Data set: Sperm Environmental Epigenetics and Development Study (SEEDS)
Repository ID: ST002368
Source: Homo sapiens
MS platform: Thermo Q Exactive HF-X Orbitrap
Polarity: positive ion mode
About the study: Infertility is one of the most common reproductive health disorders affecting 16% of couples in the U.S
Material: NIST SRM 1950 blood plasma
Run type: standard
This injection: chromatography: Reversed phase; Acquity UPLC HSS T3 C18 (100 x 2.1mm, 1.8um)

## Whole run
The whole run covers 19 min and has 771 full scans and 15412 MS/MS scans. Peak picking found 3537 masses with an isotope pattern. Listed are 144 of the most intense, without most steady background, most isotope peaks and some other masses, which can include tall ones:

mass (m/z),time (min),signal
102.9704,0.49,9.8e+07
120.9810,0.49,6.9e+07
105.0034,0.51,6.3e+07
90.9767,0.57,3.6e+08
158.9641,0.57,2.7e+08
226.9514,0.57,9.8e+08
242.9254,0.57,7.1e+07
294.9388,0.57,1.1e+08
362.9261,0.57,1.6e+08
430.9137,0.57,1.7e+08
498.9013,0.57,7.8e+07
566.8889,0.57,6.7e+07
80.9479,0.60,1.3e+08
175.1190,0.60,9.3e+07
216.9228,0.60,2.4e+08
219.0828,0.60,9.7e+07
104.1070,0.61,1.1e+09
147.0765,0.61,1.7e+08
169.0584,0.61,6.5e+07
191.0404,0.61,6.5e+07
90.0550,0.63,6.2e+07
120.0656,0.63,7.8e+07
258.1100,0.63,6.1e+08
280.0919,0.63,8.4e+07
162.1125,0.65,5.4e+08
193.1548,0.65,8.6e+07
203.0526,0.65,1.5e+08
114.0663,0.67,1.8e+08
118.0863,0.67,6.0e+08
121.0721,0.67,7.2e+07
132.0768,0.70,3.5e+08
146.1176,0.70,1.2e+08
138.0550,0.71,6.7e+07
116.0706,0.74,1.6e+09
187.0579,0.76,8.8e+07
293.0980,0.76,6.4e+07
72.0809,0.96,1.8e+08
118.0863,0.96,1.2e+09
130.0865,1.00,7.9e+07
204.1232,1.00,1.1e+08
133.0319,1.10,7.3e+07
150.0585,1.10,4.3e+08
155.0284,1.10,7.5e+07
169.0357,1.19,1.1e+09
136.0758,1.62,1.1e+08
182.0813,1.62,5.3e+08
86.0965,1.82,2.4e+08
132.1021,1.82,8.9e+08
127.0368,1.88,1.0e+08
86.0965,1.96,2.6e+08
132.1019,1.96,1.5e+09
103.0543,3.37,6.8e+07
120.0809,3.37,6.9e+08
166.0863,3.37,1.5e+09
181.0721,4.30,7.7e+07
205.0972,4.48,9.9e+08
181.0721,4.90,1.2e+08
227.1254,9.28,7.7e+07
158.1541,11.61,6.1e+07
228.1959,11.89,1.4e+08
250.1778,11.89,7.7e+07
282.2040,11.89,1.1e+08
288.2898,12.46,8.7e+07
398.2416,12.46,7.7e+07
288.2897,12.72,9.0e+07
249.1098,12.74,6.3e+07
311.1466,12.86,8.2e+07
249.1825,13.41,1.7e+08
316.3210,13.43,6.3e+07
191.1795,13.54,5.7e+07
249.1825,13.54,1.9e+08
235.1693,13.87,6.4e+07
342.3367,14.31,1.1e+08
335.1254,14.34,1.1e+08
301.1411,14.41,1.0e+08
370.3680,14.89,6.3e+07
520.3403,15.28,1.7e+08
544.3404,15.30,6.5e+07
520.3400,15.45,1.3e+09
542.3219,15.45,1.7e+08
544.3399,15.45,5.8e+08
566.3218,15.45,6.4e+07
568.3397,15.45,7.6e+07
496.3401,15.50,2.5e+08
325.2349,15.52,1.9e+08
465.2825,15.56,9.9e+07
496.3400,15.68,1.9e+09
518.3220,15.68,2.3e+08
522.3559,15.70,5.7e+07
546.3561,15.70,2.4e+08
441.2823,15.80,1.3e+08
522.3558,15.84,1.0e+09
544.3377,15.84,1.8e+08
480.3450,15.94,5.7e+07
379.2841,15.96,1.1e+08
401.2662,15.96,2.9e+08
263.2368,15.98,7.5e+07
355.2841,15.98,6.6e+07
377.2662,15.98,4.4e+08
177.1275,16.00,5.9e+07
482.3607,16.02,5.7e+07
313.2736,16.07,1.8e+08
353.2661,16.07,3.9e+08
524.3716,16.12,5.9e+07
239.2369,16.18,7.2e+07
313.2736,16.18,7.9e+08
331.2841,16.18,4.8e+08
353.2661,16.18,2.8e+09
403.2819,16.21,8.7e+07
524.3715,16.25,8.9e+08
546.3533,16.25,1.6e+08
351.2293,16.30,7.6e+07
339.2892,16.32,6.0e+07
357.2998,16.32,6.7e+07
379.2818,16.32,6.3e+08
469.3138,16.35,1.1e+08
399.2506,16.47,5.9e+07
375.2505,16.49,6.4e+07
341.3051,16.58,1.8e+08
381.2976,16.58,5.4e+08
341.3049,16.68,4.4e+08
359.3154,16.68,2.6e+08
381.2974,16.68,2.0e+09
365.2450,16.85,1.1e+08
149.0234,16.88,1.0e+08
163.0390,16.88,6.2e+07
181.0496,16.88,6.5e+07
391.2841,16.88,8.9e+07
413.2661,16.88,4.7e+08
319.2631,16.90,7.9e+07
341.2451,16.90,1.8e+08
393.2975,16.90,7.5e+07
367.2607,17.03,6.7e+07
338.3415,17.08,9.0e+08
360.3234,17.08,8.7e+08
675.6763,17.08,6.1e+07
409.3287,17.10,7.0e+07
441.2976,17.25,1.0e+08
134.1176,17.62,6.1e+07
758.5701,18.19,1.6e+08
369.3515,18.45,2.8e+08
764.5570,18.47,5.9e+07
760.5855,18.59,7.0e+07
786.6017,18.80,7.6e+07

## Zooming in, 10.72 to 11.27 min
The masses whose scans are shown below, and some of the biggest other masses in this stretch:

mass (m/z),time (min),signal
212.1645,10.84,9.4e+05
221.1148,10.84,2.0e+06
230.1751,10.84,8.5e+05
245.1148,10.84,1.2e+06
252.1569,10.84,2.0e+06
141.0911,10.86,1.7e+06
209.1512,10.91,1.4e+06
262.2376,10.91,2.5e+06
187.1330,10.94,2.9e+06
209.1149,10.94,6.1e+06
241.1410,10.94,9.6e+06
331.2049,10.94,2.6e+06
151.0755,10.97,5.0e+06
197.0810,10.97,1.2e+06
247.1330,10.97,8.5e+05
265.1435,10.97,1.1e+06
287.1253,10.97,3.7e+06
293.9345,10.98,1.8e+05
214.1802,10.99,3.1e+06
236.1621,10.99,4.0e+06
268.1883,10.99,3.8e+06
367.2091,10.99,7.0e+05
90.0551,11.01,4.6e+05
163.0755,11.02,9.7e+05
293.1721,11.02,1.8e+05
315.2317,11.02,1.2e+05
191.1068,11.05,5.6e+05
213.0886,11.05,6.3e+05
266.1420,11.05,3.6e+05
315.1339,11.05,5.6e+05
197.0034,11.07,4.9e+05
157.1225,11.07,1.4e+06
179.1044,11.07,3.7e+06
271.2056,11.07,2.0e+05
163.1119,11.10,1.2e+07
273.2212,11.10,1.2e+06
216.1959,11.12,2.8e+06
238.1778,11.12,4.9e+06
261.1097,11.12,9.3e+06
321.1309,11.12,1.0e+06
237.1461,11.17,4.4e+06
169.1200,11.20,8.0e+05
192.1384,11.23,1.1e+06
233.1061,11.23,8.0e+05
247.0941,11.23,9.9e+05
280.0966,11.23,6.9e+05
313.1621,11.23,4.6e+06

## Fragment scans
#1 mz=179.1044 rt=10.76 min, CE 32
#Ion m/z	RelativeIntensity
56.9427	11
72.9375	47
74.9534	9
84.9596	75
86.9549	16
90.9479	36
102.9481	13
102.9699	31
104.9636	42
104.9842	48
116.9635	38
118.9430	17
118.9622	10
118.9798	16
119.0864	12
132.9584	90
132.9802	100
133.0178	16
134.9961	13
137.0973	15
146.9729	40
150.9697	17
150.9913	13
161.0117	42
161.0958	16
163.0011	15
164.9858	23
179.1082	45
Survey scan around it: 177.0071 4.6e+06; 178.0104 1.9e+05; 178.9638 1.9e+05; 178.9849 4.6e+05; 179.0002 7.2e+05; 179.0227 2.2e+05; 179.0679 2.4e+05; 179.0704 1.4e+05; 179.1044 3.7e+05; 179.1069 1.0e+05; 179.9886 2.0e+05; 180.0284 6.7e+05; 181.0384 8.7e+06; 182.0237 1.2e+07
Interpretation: Formula: undetermined. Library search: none. The spectrum may be mixed.

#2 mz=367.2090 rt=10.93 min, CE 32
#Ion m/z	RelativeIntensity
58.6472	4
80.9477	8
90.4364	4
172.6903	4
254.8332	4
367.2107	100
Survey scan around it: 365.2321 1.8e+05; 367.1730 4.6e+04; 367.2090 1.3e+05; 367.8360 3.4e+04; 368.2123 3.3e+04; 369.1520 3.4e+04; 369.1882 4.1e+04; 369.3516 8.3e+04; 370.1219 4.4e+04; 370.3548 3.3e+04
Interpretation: Tentative composition C18H32NaO6+. A better scan would help confirm this.

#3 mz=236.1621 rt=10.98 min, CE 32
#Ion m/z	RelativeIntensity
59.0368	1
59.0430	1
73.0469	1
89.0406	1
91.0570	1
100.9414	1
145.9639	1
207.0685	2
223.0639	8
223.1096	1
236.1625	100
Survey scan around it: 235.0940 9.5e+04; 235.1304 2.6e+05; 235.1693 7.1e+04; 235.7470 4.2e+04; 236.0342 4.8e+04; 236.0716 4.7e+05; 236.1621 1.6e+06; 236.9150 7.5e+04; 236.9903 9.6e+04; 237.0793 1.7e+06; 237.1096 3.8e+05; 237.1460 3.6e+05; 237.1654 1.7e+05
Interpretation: Likely siloxane background ion.

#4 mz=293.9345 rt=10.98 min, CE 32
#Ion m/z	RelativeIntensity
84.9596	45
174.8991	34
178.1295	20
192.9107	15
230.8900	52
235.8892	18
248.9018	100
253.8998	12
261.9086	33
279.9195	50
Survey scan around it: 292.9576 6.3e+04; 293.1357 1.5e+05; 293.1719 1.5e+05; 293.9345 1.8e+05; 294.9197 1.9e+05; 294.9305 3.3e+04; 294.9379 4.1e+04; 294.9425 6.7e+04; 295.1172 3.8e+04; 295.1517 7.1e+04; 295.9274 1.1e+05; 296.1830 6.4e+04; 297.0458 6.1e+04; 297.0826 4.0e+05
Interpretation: Likely inorganic or metal-containing ion.

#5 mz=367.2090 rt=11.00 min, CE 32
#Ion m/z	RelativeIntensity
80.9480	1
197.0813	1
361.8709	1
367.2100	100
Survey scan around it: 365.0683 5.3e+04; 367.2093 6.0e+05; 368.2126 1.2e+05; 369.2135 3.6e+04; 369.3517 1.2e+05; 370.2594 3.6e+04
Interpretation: Tentative composition C18H32NaO6+. A better scan would help confirm this.

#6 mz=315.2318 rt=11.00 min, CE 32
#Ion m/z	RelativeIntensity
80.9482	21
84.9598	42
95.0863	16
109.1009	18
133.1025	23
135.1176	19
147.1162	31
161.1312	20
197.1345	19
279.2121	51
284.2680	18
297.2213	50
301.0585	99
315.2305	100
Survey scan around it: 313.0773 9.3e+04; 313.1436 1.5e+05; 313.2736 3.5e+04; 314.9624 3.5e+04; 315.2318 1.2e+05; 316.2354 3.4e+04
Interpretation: Tentative composition C21H31O2+.

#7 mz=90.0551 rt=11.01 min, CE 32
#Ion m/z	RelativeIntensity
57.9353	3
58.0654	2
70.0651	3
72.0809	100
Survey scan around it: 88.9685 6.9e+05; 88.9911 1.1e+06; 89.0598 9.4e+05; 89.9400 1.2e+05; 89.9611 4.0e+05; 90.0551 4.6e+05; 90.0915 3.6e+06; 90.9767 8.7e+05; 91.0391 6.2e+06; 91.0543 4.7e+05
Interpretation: Tentative composition C3H8NO2+. Much of the strong signal is not assigned to this ion. The spectrum may be mixed.

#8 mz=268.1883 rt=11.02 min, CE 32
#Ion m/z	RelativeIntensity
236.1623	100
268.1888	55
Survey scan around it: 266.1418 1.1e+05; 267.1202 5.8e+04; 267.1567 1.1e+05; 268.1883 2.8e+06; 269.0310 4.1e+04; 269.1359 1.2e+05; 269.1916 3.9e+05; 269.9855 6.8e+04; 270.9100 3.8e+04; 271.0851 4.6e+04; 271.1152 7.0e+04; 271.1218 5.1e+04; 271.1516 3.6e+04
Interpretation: Tentative composition C13H27NNaO3+. A better scan would help confirm this.
Peak formulas, by exact mass:
236.1623 = C12H23NNaO2+ (CH4O lost)
268.1888 = C13H27NNaO3+ (precursor)

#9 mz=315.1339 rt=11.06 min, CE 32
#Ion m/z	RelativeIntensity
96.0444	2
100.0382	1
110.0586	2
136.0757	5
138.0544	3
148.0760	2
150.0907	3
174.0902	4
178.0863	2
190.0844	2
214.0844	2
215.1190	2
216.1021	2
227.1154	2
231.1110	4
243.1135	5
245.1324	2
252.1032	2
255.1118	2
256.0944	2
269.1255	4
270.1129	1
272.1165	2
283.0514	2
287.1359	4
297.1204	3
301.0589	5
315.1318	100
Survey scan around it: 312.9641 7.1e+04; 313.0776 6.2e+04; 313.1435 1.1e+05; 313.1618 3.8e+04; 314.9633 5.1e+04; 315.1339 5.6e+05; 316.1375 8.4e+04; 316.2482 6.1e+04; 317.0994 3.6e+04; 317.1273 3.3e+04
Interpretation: Losses from the precursor: CH3NO to 270.1129, C2H4O2 to 255.1118. Low-mass fragments fit 136.0757 C8H10NO+, 96.0444 C5H6NO+. Often a marker: 136.0757 (tyrosine immonium); isomers are possible. Formula: undetermined. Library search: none.

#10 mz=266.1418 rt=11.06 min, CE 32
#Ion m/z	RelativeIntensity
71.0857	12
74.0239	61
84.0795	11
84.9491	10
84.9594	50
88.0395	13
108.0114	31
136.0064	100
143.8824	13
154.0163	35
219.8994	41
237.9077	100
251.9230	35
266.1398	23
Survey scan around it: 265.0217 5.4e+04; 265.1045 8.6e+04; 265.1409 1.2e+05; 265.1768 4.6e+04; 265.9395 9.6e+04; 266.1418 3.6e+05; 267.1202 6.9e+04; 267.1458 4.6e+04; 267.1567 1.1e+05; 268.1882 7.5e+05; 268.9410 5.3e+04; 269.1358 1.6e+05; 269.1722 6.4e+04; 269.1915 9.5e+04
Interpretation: Low-mass fragments fit 88.0395 C3H6NO2+, 74.0239 C2H4NO2+, 71.0857 C5H11+. Formula: undetermined. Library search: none.

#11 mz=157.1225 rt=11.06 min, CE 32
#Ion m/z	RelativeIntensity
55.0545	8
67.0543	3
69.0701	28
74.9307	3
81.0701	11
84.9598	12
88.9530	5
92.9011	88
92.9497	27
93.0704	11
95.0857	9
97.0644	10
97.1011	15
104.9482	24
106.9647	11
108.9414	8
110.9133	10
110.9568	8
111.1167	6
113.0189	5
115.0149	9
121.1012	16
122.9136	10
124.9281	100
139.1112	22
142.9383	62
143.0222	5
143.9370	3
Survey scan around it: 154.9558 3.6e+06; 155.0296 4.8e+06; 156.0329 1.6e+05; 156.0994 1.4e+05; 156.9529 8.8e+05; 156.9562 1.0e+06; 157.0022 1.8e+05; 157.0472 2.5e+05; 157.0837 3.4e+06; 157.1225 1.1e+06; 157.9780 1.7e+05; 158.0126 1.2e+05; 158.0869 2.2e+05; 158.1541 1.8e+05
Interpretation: C9H17O2+; most likely C9H16O2 as [M+H]+. No structure assigned. Much of the strong signal is not assigned to this ion. The spectrum may be mixed.

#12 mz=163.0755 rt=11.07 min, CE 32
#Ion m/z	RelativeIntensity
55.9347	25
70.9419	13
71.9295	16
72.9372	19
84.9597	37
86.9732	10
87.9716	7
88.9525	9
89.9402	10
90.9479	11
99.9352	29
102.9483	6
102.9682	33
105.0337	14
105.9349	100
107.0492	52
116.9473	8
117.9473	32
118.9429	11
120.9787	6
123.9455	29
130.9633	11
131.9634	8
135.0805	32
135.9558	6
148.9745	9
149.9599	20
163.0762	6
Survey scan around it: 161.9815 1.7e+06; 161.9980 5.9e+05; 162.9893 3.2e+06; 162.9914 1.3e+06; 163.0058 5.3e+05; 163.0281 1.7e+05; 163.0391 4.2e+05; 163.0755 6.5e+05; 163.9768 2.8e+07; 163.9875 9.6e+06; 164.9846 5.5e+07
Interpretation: Likely inorganic or metal-containing ion. The spectrum may be mixed.

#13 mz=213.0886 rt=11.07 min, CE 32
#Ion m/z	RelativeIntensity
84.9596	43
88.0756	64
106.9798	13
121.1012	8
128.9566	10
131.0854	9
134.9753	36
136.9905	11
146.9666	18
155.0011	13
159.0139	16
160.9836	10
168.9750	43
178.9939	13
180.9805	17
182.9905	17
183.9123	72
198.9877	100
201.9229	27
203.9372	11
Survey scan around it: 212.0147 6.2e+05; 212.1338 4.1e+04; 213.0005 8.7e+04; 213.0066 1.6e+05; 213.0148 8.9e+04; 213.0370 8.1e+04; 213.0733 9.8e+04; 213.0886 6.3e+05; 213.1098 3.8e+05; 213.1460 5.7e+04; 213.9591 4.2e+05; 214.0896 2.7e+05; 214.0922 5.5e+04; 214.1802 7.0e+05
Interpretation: Low-mass fragments fit 131.0854 C10H11+, 121.1012 C9H13+, 88.0756 C4H10NO+. Formula: undetermined. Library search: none. The spectrum may be mixed.

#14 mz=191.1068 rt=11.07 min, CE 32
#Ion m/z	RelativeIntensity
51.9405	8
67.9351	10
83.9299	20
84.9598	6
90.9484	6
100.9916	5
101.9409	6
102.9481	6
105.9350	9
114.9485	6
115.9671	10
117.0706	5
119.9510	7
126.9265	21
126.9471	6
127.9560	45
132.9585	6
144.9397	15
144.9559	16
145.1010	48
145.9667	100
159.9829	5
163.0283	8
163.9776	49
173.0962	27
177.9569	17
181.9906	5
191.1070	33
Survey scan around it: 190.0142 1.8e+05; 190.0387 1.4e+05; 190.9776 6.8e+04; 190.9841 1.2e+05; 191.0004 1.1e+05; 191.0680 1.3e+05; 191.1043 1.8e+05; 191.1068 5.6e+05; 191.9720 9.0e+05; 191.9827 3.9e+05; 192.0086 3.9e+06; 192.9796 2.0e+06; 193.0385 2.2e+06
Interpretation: Tentative composition C12H15O2+. Much of the strong signal is not assigned to this ion. The spectrum may be mixed.

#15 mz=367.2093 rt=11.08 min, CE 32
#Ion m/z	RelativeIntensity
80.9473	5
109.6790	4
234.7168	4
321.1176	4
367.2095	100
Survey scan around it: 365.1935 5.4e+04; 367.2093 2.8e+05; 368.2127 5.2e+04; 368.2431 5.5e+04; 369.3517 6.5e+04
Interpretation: Tentative composition C18H32NaO6+. A better scan would help confirm this.

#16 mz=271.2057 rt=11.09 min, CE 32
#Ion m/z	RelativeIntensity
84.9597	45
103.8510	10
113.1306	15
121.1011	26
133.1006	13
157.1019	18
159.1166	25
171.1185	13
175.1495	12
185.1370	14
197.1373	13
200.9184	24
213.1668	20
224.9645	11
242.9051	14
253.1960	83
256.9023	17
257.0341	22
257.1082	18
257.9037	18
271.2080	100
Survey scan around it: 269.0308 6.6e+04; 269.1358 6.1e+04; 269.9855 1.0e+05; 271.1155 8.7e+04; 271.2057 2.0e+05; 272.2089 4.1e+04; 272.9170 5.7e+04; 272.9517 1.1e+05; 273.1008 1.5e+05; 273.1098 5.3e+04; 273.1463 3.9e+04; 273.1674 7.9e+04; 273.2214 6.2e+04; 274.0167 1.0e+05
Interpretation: Losses from the precursor: H2O to 253.1960. Low-mass fragments fit 159.1166 C12H15+, 157.1019 C12H13+, 121.1011 C9H13+. Formula: undetermined. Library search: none.

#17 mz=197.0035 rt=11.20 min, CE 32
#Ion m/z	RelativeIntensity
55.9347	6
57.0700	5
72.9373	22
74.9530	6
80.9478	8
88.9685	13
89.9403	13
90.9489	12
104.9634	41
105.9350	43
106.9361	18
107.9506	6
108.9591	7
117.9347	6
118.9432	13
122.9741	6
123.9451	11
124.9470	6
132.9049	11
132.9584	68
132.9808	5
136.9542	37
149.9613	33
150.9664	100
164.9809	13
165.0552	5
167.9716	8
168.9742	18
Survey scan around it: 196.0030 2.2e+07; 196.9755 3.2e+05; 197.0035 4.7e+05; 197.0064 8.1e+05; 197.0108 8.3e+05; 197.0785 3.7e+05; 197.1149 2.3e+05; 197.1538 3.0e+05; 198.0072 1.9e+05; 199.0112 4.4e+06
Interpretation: Likely inorganic or metal-containing ion. The spectrum may be mixed.

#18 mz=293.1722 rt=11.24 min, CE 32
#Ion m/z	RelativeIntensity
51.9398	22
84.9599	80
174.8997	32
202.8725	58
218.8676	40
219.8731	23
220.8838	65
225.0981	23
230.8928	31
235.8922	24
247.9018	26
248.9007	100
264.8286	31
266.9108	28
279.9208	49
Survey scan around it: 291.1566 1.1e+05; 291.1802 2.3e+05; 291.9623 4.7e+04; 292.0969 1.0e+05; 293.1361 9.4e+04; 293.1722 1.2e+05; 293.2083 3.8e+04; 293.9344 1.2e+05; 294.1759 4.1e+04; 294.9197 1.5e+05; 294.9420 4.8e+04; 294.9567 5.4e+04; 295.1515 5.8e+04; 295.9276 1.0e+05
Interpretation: Likely inorganic or metal-containing ion. The spectrum may be mixed.

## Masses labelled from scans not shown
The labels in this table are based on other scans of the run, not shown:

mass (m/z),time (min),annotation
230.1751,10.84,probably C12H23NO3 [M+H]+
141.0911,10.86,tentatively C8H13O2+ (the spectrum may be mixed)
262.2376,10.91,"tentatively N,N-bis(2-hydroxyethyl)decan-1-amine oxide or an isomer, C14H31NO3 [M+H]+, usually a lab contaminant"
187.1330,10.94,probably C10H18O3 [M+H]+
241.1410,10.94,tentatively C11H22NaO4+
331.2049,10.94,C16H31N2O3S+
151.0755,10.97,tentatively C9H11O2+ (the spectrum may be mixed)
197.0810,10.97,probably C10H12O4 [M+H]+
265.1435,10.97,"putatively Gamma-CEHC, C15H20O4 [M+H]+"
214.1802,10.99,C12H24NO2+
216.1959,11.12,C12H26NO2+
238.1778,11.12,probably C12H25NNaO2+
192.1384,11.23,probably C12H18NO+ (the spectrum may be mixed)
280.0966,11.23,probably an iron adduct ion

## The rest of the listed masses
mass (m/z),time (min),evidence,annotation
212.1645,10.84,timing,probably [M+H-H2O]+ of the molecule that gives 230.1751 (C12H23NO3)
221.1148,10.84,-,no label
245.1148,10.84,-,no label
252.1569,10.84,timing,probably [M+Na]+ of the molecule that gives 230.1751 (C12H23NO3)
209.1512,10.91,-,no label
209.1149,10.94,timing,probably [M+Na]+ of the molecule that gives 187.1330 (C10H18O3)
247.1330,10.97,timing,probably [M+H-H2O]+ of the molecule that gives 265.1435 (putatively Gamma-CEHC)
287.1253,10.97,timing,probably [M+Na]+ of the molecule that gives 265.1435 (putatively Gamma-CEHC)
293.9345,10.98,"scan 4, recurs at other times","probably an inorganic or metal-containing ion (perhaps background, or a peak's tail)"
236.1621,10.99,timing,probably an in-source fragment of the molecule that gives 268.1883 (tentatively C13H27NNaO3+)
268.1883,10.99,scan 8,tentatively C13H27NNaO3+
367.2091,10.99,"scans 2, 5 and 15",tentatively C18H32NaO6+
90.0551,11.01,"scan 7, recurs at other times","tentatively C3H8NO2+ (the spectrum may be mixed) (perhaps background, or a peak's tail)"
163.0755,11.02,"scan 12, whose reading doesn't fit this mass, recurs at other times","no label (perhaps background, or a peak's tail)"
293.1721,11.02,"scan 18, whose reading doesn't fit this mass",no label
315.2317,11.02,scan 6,tentatively C21H31O2+
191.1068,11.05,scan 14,tentatively C12H15O2+ (the spectrum may be mixed)
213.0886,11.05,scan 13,no label
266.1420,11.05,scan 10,no label
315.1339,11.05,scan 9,no label
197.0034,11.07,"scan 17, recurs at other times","probably an inorganic or metal-containing ion (perhaps background, or a peak's tail)"
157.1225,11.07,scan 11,probably C9H16O2 [M+H]+ (the spectrum may be mixed)
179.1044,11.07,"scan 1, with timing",probably [M+Na]+ of the molecule that gives 157.1225 (C9H16O2)
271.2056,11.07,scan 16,no label
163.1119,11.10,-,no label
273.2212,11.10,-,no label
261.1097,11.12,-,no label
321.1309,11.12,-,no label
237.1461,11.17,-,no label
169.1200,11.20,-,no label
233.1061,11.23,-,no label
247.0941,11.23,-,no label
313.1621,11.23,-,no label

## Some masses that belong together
- At 10.84 min, 3 masses probably come from one molecule, C12H23NO3: 230.1751 [M+H]+, 252.1569 [M+Na]+ and 212.1645 [M+H-H2O]+.
- At 10.94 min, 2 masses probably come from one molecule, C10H18O3: 187.1330 [M+H]+ and 209.1149 [M+Na]+.
- At 10.97 min, 3 masses probably come from one molecule, putatively Gamma-CEHC (C15H20O4): 265.1435 [M+H]+, 287.1253 [M+Na]+ and 247.1330 [M+H-H2O]+.
- At 11.07 min, 2 masses probably come from one molecule, C9H16O2: 157.1225 [M+H]+ and 179.1044 [M+Na]+.